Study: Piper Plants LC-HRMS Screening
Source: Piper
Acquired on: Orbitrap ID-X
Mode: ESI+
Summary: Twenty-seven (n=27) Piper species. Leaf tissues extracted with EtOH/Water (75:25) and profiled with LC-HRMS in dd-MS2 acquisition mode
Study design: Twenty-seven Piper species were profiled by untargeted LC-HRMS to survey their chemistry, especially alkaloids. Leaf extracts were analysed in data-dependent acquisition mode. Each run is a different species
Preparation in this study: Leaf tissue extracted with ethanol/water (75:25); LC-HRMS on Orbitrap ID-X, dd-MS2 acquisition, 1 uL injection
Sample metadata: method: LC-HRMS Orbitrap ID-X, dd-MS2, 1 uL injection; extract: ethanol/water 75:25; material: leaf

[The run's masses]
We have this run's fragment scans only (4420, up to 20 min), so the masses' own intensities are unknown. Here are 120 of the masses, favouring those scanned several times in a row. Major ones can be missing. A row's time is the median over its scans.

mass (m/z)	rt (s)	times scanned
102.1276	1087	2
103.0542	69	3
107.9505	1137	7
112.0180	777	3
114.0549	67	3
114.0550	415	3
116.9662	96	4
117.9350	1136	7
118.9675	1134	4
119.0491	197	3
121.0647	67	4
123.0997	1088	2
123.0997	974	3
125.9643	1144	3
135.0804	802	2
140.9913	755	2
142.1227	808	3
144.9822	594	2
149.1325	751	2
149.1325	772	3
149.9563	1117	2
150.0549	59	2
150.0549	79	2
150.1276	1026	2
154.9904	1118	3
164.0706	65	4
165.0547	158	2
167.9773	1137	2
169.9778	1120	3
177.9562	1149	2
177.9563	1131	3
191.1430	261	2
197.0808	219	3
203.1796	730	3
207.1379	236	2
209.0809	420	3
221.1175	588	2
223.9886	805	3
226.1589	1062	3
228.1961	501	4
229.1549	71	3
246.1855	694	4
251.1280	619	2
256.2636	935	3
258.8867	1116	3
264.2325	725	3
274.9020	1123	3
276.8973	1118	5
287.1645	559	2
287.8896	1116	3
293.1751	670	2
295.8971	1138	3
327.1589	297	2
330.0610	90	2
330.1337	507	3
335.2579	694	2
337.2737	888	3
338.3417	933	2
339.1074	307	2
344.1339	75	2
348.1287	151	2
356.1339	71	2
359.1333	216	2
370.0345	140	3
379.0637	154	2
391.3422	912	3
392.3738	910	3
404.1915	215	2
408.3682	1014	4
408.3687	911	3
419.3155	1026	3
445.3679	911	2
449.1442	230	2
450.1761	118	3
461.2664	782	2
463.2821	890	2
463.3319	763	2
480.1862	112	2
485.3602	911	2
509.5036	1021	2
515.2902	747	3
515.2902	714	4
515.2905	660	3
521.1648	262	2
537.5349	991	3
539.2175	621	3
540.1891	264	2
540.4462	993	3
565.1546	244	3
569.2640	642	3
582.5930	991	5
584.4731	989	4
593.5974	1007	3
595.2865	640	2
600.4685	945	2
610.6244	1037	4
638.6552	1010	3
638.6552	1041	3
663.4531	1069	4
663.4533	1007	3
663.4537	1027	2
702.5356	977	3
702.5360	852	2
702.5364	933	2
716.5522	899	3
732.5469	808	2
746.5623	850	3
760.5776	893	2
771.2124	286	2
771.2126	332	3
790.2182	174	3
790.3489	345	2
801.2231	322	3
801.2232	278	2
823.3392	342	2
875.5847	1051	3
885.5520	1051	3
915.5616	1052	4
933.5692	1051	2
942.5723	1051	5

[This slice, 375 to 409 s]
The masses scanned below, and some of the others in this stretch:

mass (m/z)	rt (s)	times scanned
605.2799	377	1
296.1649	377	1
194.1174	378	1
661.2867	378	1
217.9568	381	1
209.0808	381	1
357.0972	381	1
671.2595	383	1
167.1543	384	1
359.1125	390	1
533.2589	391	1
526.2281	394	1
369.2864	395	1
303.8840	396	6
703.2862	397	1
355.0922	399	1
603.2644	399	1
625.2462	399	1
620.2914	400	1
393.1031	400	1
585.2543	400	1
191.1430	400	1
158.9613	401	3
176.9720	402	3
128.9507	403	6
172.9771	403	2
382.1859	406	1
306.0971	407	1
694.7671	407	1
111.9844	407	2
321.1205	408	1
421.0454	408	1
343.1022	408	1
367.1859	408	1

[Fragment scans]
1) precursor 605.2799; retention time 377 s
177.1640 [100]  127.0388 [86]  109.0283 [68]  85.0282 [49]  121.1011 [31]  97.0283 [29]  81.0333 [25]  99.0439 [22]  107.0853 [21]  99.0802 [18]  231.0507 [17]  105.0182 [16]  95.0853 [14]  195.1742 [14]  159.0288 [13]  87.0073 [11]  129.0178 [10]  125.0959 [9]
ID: Likely formula C28H44O14 ([M+H]+, ion C28H45O14+).
Peak formulas, by exact mass: 81.0333 = C5H5O+; 85.0282 = C4H5O2+; 87.0073 = C3H3O3+; 95.0853 = C7H11+; 97.0283 = C5H5O2+; 99.0439 = C5H7O2+; 99.0802 = C6H11O+; 105.0182 = C3H5O4+; 107.0853 = C8H11+; 109.0283 = C6H5O2+; 121.1011 = C9H13+; 125.0959 = C8H13O+; 127.0388 = C6H7O3+; 129.0178 = C5H5O4+; 159.0288 = C6H7O5+; 177.1640 = C13H21+; 195.1742 = C13H23O+

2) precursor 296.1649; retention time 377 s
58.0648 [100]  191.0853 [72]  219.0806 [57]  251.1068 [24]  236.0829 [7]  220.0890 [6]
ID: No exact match. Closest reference: Magnoflorine, COc1ccc2c(c1O)-c1c(O)c(OC)cc3c1C(C2)[N+](C)(C)CC3 ([M]+ 342.1700), shifted by -46.0055 (-CH2O2). (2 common, 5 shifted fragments) That gives C19H22NO2+. The link is tentative.
Peak formulas, by exact mass: 58.0648 = C3H8N+; 191.0853 = C15H11+; 219.0806 = C16H11O+; 251.1068 = C17H15O2+ (loss of C2H7N)

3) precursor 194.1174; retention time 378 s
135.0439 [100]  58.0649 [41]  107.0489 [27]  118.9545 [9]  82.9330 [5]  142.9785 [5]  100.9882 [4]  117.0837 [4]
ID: Tentatively (4-carboxyphenyl)methyl-trimethylazanium, C[N+](C)(C)Cc1ccc(C(=O)O)cc1 or a related isomer (C11H16NO2, [M]+).
Ranked candidates for C11H16NO2 [M]+: (4-carboxyphenyl)methyl-trimethylazanium, C[N+](C)(C)Cc1ccc(C(=O)O)cc1 0.48; (3-carboxyphenyl)methyl-trimethylazanium, C[N+](C)(C)Cc1cccc(C(=O)O)c1 0.06; something else 0.46
Peak formulas, by exact mass: 58.0649 = C3H8N+; 107.0489 = C7H7O+ (loss of C4H9NO); 135.0439 = C8H7O2+ (loss of C3H9N)

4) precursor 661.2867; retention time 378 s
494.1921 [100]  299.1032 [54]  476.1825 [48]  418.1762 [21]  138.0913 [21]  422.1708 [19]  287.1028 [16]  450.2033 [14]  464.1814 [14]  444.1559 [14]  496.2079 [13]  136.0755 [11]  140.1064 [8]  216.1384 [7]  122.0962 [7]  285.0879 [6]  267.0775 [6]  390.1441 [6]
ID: Likely formula C35H40N4O9 ([M+H]+, ion C35H41N4O9+). Class: Tetrapyrroles and derivatives.
Peak formulas, by exact mass: 122.0962 = C8H12N+; 136.0755 = C8H10NO+; 138.0913 = C8H12NO+; 140.1064 = C8H14NO+; 216.1384 = C14H18NO+; 287.1028 = C15H15N2O4+; 299.1032 = C16H15N2O4+; 390.1441 = C22H20N3O4+; 418.1762 = C24H24N3O4+; 422.1708 = C23H24N3O5+; 464.1814 = C25H26N3O6+; 494.1921 = C26H28N3O7+; 496.2079 = C26H30N3O7+

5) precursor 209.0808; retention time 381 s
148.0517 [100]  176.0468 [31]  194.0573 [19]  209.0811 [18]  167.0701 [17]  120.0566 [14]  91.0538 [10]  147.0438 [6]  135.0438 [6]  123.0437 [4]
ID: Likely formula C11H12O4 ([M+H]+, ion C11H13O4+). Class: Indanes.
Ranked candidates for C11H12O4 [M+H]+: COc1cc2c(c(O)c1OC)C(=O)CC2 (in silico) 0.09; COc1cc2c(c(OC)c1O)C(=O)CC2 (in silico) 0.04; something else 0.87
Peak formulas, by exact mass: 91.0538 = C7H7+; 120.0566 = C8H8O+•; 135.0438 = C8H7O2+ (loss of C3H6O2); 147.0438 = C9H7O2+ (loss of C2H6O2); 148.0517 = C9H8O2+•; 167.0701 = C9H11O3+ (loss of C2H2O); 176.0468 = C10H8O3+•; 194.0573 = C10H10O4+•; 209.0811 = C11H13O4+ precursor

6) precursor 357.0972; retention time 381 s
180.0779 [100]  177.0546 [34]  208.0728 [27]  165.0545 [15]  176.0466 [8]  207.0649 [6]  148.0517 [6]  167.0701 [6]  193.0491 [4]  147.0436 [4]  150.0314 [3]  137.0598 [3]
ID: Tentative composition C19H17O7+.
Peak formulas, by exact mass: 165.0545 = C9H9O3+; 167.0701 = C9H11O3+; 177.0546 = C10H9O3+; 180.0779 = C10H12O3+•; 207.0649 = C11H11O4+; 208.0728 = C11H12O4+•

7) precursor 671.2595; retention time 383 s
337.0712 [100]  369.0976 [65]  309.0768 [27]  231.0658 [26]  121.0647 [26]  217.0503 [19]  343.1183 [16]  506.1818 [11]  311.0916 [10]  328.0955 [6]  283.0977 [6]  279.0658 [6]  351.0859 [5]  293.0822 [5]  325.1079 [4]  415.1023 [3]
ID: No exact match. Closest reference: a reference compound, COc1cc(C2c3c(cc(OC)c(O)c3OC)C=C(C(=O)NCCc3ccc(O)cc3)C2C(=O)NCCc2ccc(O)cc2)cc(OC)c1O ([M+H]+ 685.2756), shifted by -14.0157 (-CH2). 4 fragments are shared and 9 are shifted. Likely C37H38N2O10, observed as [M+H]+. Likely change: one CH2 fewer (demethylated form or lower homolog). The link is tentative.
Peak formulas, by exact mass: 121.0647 = C8H9O+; 279.0658 = C17H11O4+; 309.0768 = C21H11NO2+•; 311.0916 = C18H15O5+; 328.0955 = C21H14NO3+; 337.0712 = C19H13O6+; 343.1183 = C19H19O6+; 351.0859 = C20H15O6+; 369.0976 = C20H17O7+; 506.1818 = C28H28NO8+

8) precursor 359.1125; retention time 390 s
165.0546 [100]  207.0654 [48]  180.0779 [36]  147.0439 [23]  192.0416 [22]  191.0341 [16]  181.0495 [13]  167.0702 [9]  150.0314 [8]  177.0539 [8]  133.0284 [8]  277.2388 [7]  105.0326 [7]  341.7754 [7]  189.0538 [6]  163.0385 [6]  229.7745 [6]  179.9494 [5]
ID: Likely formula C19H18O7 ([M+H]+, ion C19H19O7+).
Peak formulas, by exact mass: 105.0326 = C7H5O+; 133.0284 = C8H5O2+; 147.0439 = C9H7O2+; 163.0385 = C9H7O3+; 165.0546 = C9H9O3+; 167.0702 = C9H11O3+; 177.0539 = C10H9O3+; 180.0779 = C10H12O3+•; 181.0495 = C9H9O4+; 189.0538 = C11H9O3+; 191.0341 = C10H7O4+; 192.0416 = C10H8O4+•; 207.0654 = C11H11O4+

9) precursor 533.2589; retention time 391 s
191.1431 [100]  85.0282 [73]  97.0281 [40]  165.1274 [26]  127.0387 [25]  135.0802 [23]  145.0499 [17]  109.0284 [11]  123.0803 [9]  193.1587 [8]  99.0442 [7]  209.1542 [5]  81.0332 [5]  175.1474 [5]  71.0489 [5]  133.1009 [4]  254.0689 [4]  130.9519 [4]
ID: Ion formula C25H41O12+; adduct and structure open.
Peak formulas, by exact mass: 71.0489 = C4H7O+; 81.0332 = C5H5O+; 85.0282 = C4H5O2+; 97.0281 = C5H5O2+; 99.0442 = C5H7O2+; 109.0284 = C6H5O2+; 123.0803 = C8H11O+; 127.0387 = C6H7O3+; 133.1009 = C10H13+; 135.0802 = C9H11O+; 145.0499 = C6H9O4+; 165.1274 = C11H17O+; 175.1474 = C13H19+; 191.1431 = C13H19O+; 193.1587 = C13H21O+; 209.1542 = C13H21O2+

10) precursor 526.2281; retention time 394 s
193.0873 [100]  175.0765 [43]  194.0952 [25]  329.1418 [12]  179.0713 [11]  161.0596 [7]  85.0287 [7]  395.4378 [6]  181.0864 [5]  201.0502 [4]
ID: Tentative composition C25H36NO11+.
Peak formulas, by exact mass: 85.0287 = C4H5O2+; 161.0596 = C10H9O2+; 181.0864 = C10H13O3+; 193.0873 = C14H11N+•; 194.0952 = C14H12N+; 329.1418 = C22H19NO2+•

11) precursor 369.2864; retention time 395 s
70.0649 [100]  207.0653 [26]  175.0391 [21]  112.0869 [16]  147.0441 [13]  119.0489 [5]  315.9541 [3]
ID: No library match. Formula candidates: C19H37N4O3+, score 0.59. The first would be C19H36N4O3 as [M+H]+. If C19H37N4O3+: assigned ions: 175.0391 C10H7O3+, 147.0441 C9H7O2+, 119.0489 C8H7O+, 112.0869 C5H10N3+, 70.0649 C4H8N+.

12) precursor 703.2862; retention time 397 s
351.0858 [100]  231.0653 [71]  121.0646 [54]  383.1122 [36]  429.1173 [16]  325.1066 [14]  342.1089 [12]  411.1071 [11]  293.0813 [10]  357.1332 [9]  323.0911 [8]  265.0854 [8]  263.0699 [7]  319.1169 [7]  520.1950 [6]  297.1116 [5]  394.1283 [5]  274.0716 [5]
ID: Likely formula C38H42N2O11 ([M+H]+, ion C38H43N2O11+). Class: Aryltetralin lignans.
Peak formulas, by exact mass: 121.0646 = C8H9O+; 231.0653 = C13H11O4+; 263.0699 = C17H11O3+; 265.0854 = C17H13O3+; 274.0716 = C14H12NO5+; 297.1116 = C18H17O4+; 319.1169 = C17H19O6+; 323.0911 = C19H15O5+; 325.1066 = C19H17O5+; 342.1089 = C19H18O6+•; 351.0858 = C20H15O6+; 357.1332 = C20H21O6+; 383.1122 = C21H19O7+; 394.1283 = C22H20NO6+; 411.1071 = C22H19O8+; 429.1173 = C22H21O9+; 520.1950 = C29H30NO8+

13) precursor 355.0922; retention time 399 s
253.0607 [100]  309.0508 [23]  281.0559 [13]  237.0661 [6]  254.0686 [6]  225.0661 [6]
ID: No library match. Formula candidates: C18H15N2O6+, score 0.85. The first would be C18H14N2O6 as [M+H]+. If C18H15N2O6+: peaks explained: 309.0508 C16H9N2O5+, 281.0559 C15H9N2O4+, 253.0607 C14H9N2O3+, 237.0661 C14H9N2O2+, 225.0661 C13H9N2O2+. Mass differences fit C2H6O to 309.0508.

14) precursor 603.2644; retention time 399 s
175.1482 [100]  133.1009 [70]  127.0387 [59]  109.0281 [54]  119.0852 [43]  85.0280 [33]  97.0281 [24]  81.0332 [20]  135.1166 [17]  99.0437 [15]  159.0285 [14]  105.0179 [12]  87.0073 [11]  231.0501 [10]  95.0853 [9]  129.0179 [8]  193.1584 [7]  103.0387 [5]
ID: Ion formula C28H43O14+; adduct and structure open.
Peak formulas, by exact mass: 81.0332 = C5H5O+; 85.0280 = C4H5O2+; 87.0073 = C3H3O3+; 95.0853 = C7H11+; 97.0281 = C5H5O2+; 99.0437 = C5H7O2+; 103.0387 = C4H7O3+; 105.0179 = C3H5O4+; 109.0281 = C6H5O2+; 119.0852 = C9H11+; 127.0387 = C6H7O3+; 129.0179 = C5H5O4+; 133.1009 = C10H13+; 135.1166 = C10H15+; 159.0285 = C6H7O5+; 175.1482 = C13H19+; 193.1584 = C13H21O+; 231.0501 = C9H11O7+

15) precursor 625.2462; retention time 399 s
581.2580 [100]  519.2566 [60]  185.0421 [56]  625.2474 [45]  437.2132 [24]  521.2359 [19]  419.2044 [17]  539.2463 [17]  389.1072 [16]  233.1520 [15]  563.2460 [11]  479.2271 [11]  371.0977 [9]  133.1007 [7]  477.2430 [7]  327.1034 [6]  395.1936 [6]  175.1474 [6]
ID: Likely formula C28H42O14 ([M+Na]+, ion C28H42NaO14+).
Peak formulas, by exact mass: 133.1007 = C10H13+; 175.1474 = C13H19+; 185.0421 = C6H10NaO5+; 327.1034 = C13H20NaO8+; 371.0977 = C16H19O10+; 389.1072 = C16H21O11+; 437.2132 = C21H34NaO8+; 477.2430 = C24H38NaO8+; 479.2271 = C25H35O9+; 519.2566 = C26H40NaO9+; 539.2463 = C25H40NaO11+ (loss of C3H2O3); 563.2460 = C27H40NaO11+ (loss of CH2O3); 581.2580 = C27H42NaO12+ (loss of CO2); 625.2474 = C28H42NaO14+ precursor

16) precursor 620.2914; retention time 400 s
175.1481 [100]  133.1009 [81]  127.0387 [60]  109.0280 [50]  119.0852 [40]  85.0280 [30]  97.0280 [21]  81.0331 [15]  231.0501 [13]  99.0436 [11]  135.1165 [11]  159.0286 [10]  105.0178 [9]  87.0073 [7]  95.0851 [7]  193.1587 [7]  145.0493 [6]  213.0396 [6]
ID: Comes out with scan 15, and the two masses fit one molecule, C28H42O14, as [M+Na]+ there and [M+NH4]+ here. So this ion is probably C28H46NO14+.
Peak formulas, by exact mass: 81.0331 = C5H5O+; 85.0280 = C4H5O2+; 87.0073 = C3H3O3+; 95.0851 = C7H11+; 97.0280 = C5H5O2+; 99.0436 = C5H7O2+; 105.0178 = C3H5O4+; 109.0280 = C6H5O2+; 119.0852 = C9H11+; 127.0387 = C6H7O3+; 133.1009 = C10H13+; 135.1165 = C10H15+; 145.0493 = C6H9O4+; 159.0286 = C6H7O5+; 175.1481 = C13H19+; 193.1587 = C13H21O+; 213.0396 = C9H9O6+; 231.0501 = C9H11O7+

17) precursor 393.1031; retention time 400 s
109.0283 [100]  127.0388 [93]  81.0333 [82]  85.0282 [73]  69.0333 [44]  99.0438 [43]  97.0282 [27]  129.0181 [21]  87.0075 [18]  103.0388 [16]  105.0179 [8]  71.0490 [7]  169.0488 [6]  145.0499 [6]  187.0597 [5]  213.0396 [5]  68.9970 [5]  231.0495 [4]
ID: Ion formula C15H21O12+; adduct and structure open.
Peak formulas, by exact mass: 68.9970 = C3HO2+; 69.0333 = C4H5O+; 71.0490 = C4H7O+; 81.0333 = C5H5O+; 85.0282 = C4H5O2+; 87.0075 = C3H3O3+; 97.0282 = C5H5O2+; 99.0438 = C5H7O2+; 103.0388 = C4H7O3+; 105.0179 = C3H5O4+; 109.0283 = C6H5O2+; 127.0388 = C6H7O3+; 129.0181 = C5H5O4+; 145.0499 = C6H9O4+; 169.0488 = C8H9O4+; 187.0597 = C8H11O5+; 213.0396 = C9H9O6+

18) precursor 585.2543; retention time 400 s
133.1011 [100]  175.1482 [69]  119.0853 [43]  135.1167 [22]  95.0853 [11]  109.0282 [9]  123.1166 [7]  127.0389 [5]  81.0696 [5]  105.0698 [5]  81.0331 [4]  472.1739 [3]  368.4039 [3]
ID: Tentative composition C28H41O13+.
Peak formulas, by exact mass: 81.0331 = C5H5O+; 81.0696 = C6H9+; 95.0853 = C7H11+; 105.0698 = C8H9+; 109.0282 = C6H5O2+; 119.0853 = C9H11+; 123.1166 = C9H15+; 127.0389 = C6H7O3+; 133.1011 = C10H13+; 135.1167 = C10H15+; 175.1482 = C13H19+

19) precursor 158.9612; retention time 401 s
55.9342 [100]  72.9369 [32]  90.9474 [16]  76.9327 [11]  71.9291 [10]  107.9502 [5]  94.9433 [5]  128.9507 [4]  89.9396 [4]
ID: Reads as inorganic or metal-containing ion.

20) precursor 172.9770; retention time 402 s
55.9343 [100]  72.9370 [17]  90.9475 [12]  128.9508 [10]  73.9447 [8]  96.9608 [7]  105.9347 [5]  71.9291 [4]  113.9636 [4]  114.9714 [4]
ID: Reads as inorganic or metal-containing ion.

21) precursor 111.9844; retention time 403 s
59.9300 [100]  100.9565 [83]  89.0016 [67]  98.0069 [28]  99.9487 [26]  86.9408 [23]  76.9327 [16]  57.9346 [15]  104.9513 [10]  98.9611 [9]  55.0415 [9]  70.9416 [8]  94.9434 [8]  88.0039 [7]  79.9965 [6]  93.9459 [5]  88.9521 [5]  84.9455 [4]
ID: Reads as inorganic or metal-containing ion.

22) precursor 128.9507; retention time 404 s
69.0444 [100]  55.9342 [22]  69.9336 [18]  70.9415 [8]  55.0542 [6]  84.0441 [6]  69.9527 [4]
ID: Tentative composition C2H3Cl2O2+. This spectrum alone may not be enough to confirm it. Much of the strong signal is not assigned to this ion.

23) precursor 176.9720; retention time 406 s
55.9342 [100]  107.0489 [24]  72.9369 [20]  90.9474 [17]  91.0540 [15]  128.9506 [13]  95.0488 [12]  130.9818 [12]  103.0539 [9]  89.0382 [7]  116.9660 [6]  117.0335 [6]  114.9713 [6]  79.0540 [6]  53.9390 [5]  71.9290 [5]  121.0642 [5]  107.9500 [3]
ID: Reads as inorganic or metal-containing ion.

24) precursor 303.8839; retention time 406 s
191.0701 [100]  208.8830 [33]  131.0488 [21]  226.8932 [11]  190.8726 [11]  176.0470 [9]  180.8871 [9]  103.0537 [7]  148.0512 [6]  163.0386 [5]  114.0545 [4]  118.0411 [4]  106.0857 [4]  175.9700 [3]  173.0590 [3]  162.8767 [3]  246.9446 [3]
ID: Reads as inorganic or metal-containing ion. This scan alone may not settle the call.

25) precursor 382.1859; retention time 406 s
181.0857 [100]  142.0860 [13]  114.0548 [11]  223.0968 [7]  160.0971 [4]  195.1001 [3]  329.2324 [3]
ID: Likely formula C19H27NO7 ([M+H]+, ion C19H28NO7+).
Peak formulas, by exact mass: 114.0548 = C5H8NO2+; 142.0860 = C7H12NO2+; 160.0971 = C7H14NO3+; 181.0857 = C10H13O3+; 223.0968 = C12H15O4+

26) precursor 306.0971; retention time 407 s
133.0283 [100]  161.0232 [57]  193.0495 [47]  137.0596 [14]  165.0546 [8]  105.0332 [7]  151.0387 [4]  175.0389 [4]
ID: Ion formula C15H16NO6+; adduct and structure open.
Peak formulas, by exact mass: 105.0332 = C7H5O+; 133.0283 = C8H5O2+; 137.0596 = C8H9O2+; 161.0232 = C9H5O3+; 165.0546 = C9H9O3+; 193.0495 = C10H9O4+

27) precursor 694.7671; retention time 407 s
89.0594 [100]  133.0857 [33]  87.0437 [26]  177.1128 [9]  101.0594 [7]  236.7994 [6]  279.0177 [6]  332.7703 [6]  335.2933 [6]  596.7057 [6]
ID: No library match. No confident formula. Small ions: 133.0857 C6H13O3+, 101.0594 C5H9O2+, 89.0594 C4H9O2+, 87.0437 C4H7O2+.

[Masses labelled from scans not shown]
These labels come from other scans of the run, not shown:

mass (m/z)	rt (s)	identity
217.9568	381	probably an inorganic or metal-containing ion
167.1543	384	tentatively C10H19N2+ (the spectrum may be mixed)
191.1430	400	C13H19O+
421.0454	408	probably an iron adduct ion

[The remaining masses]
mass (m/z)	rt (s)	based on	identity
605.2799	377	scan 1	probably C28H44O14 [M+H]+
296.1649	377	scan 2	C19H22NO2+
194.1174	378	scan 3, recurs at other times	tentatively (4-carboxyphenyl)methyl-trimethylazanium or an isomer, C11H16NO2 [M]+, usually a lab contaminant (perhaps background, or a peak's tail)
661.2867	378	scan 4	probably C35H40N4O9 [M+H]+
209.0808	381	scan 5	probably C11H12O4 [M+H]+
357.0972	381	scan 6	tentatively C19H17O7+
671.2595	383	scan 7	probably C37H38N2O10 [M+H]+
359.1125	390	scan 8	probably C19H18O7 [M+H]+
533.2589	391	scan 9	C25H41O12+
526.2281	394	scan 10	tentatively C25H36NO11+
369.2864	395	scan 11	no label
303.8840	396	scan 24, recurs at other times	probably an inorganic or metal-containing ion (perhaps background, or a peak's tail)
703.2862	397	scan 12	probably C38H42N2O11 [M+H]+
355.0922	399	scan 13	no label
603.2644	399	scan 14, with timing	probably [M+H]+ of the molecule that gives 620.2914 (C28H42O14)
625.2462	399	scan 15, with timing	probably [M+Na]+ of the molecule that gives 620.2914 (C28H42O14)
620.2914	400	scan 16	probably C28H42O14 [M+NH4]+
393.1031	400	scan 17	C15H21O12+
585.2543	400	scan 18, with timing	probably [M+H-H2O]+ of the molecule that gives 620.2914 (C28H42O14)
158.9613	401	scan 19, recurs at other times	probably an inorganic or metal-containing ion (perhaps background, or a peak's tail)
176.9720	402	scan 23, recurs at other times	probably an inorganic or metal-containing ion (perhaps background, or a peak's tail)
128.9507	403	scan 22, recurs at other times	tentatively C2H3Cl2O2+ (the spectrum may be mixed) (perhaps background, or a peak's tail)
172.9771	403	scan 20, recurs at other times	probably an inorganic or metal-containing ion (perhaps background, or a peak's tail)
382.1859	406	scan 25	probably C19H27NO7 [M+H]+
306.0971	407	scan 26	C15H16NO6+
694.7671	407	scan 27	no label
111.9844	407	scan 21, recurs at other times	probably an inorganic or metal-containing ion (perhaps background, or a peak's tail)
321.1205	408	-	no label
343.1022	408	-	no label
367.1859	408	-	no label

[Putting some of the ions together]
- At 400 s, 4 masses probably come from one molecule, C28H42O14: 620.2914 [M+NH4]+, 603.2644 [M+H]+, 625.2462 [M+Na]+ and 585.2543 [M+H-H2O]+.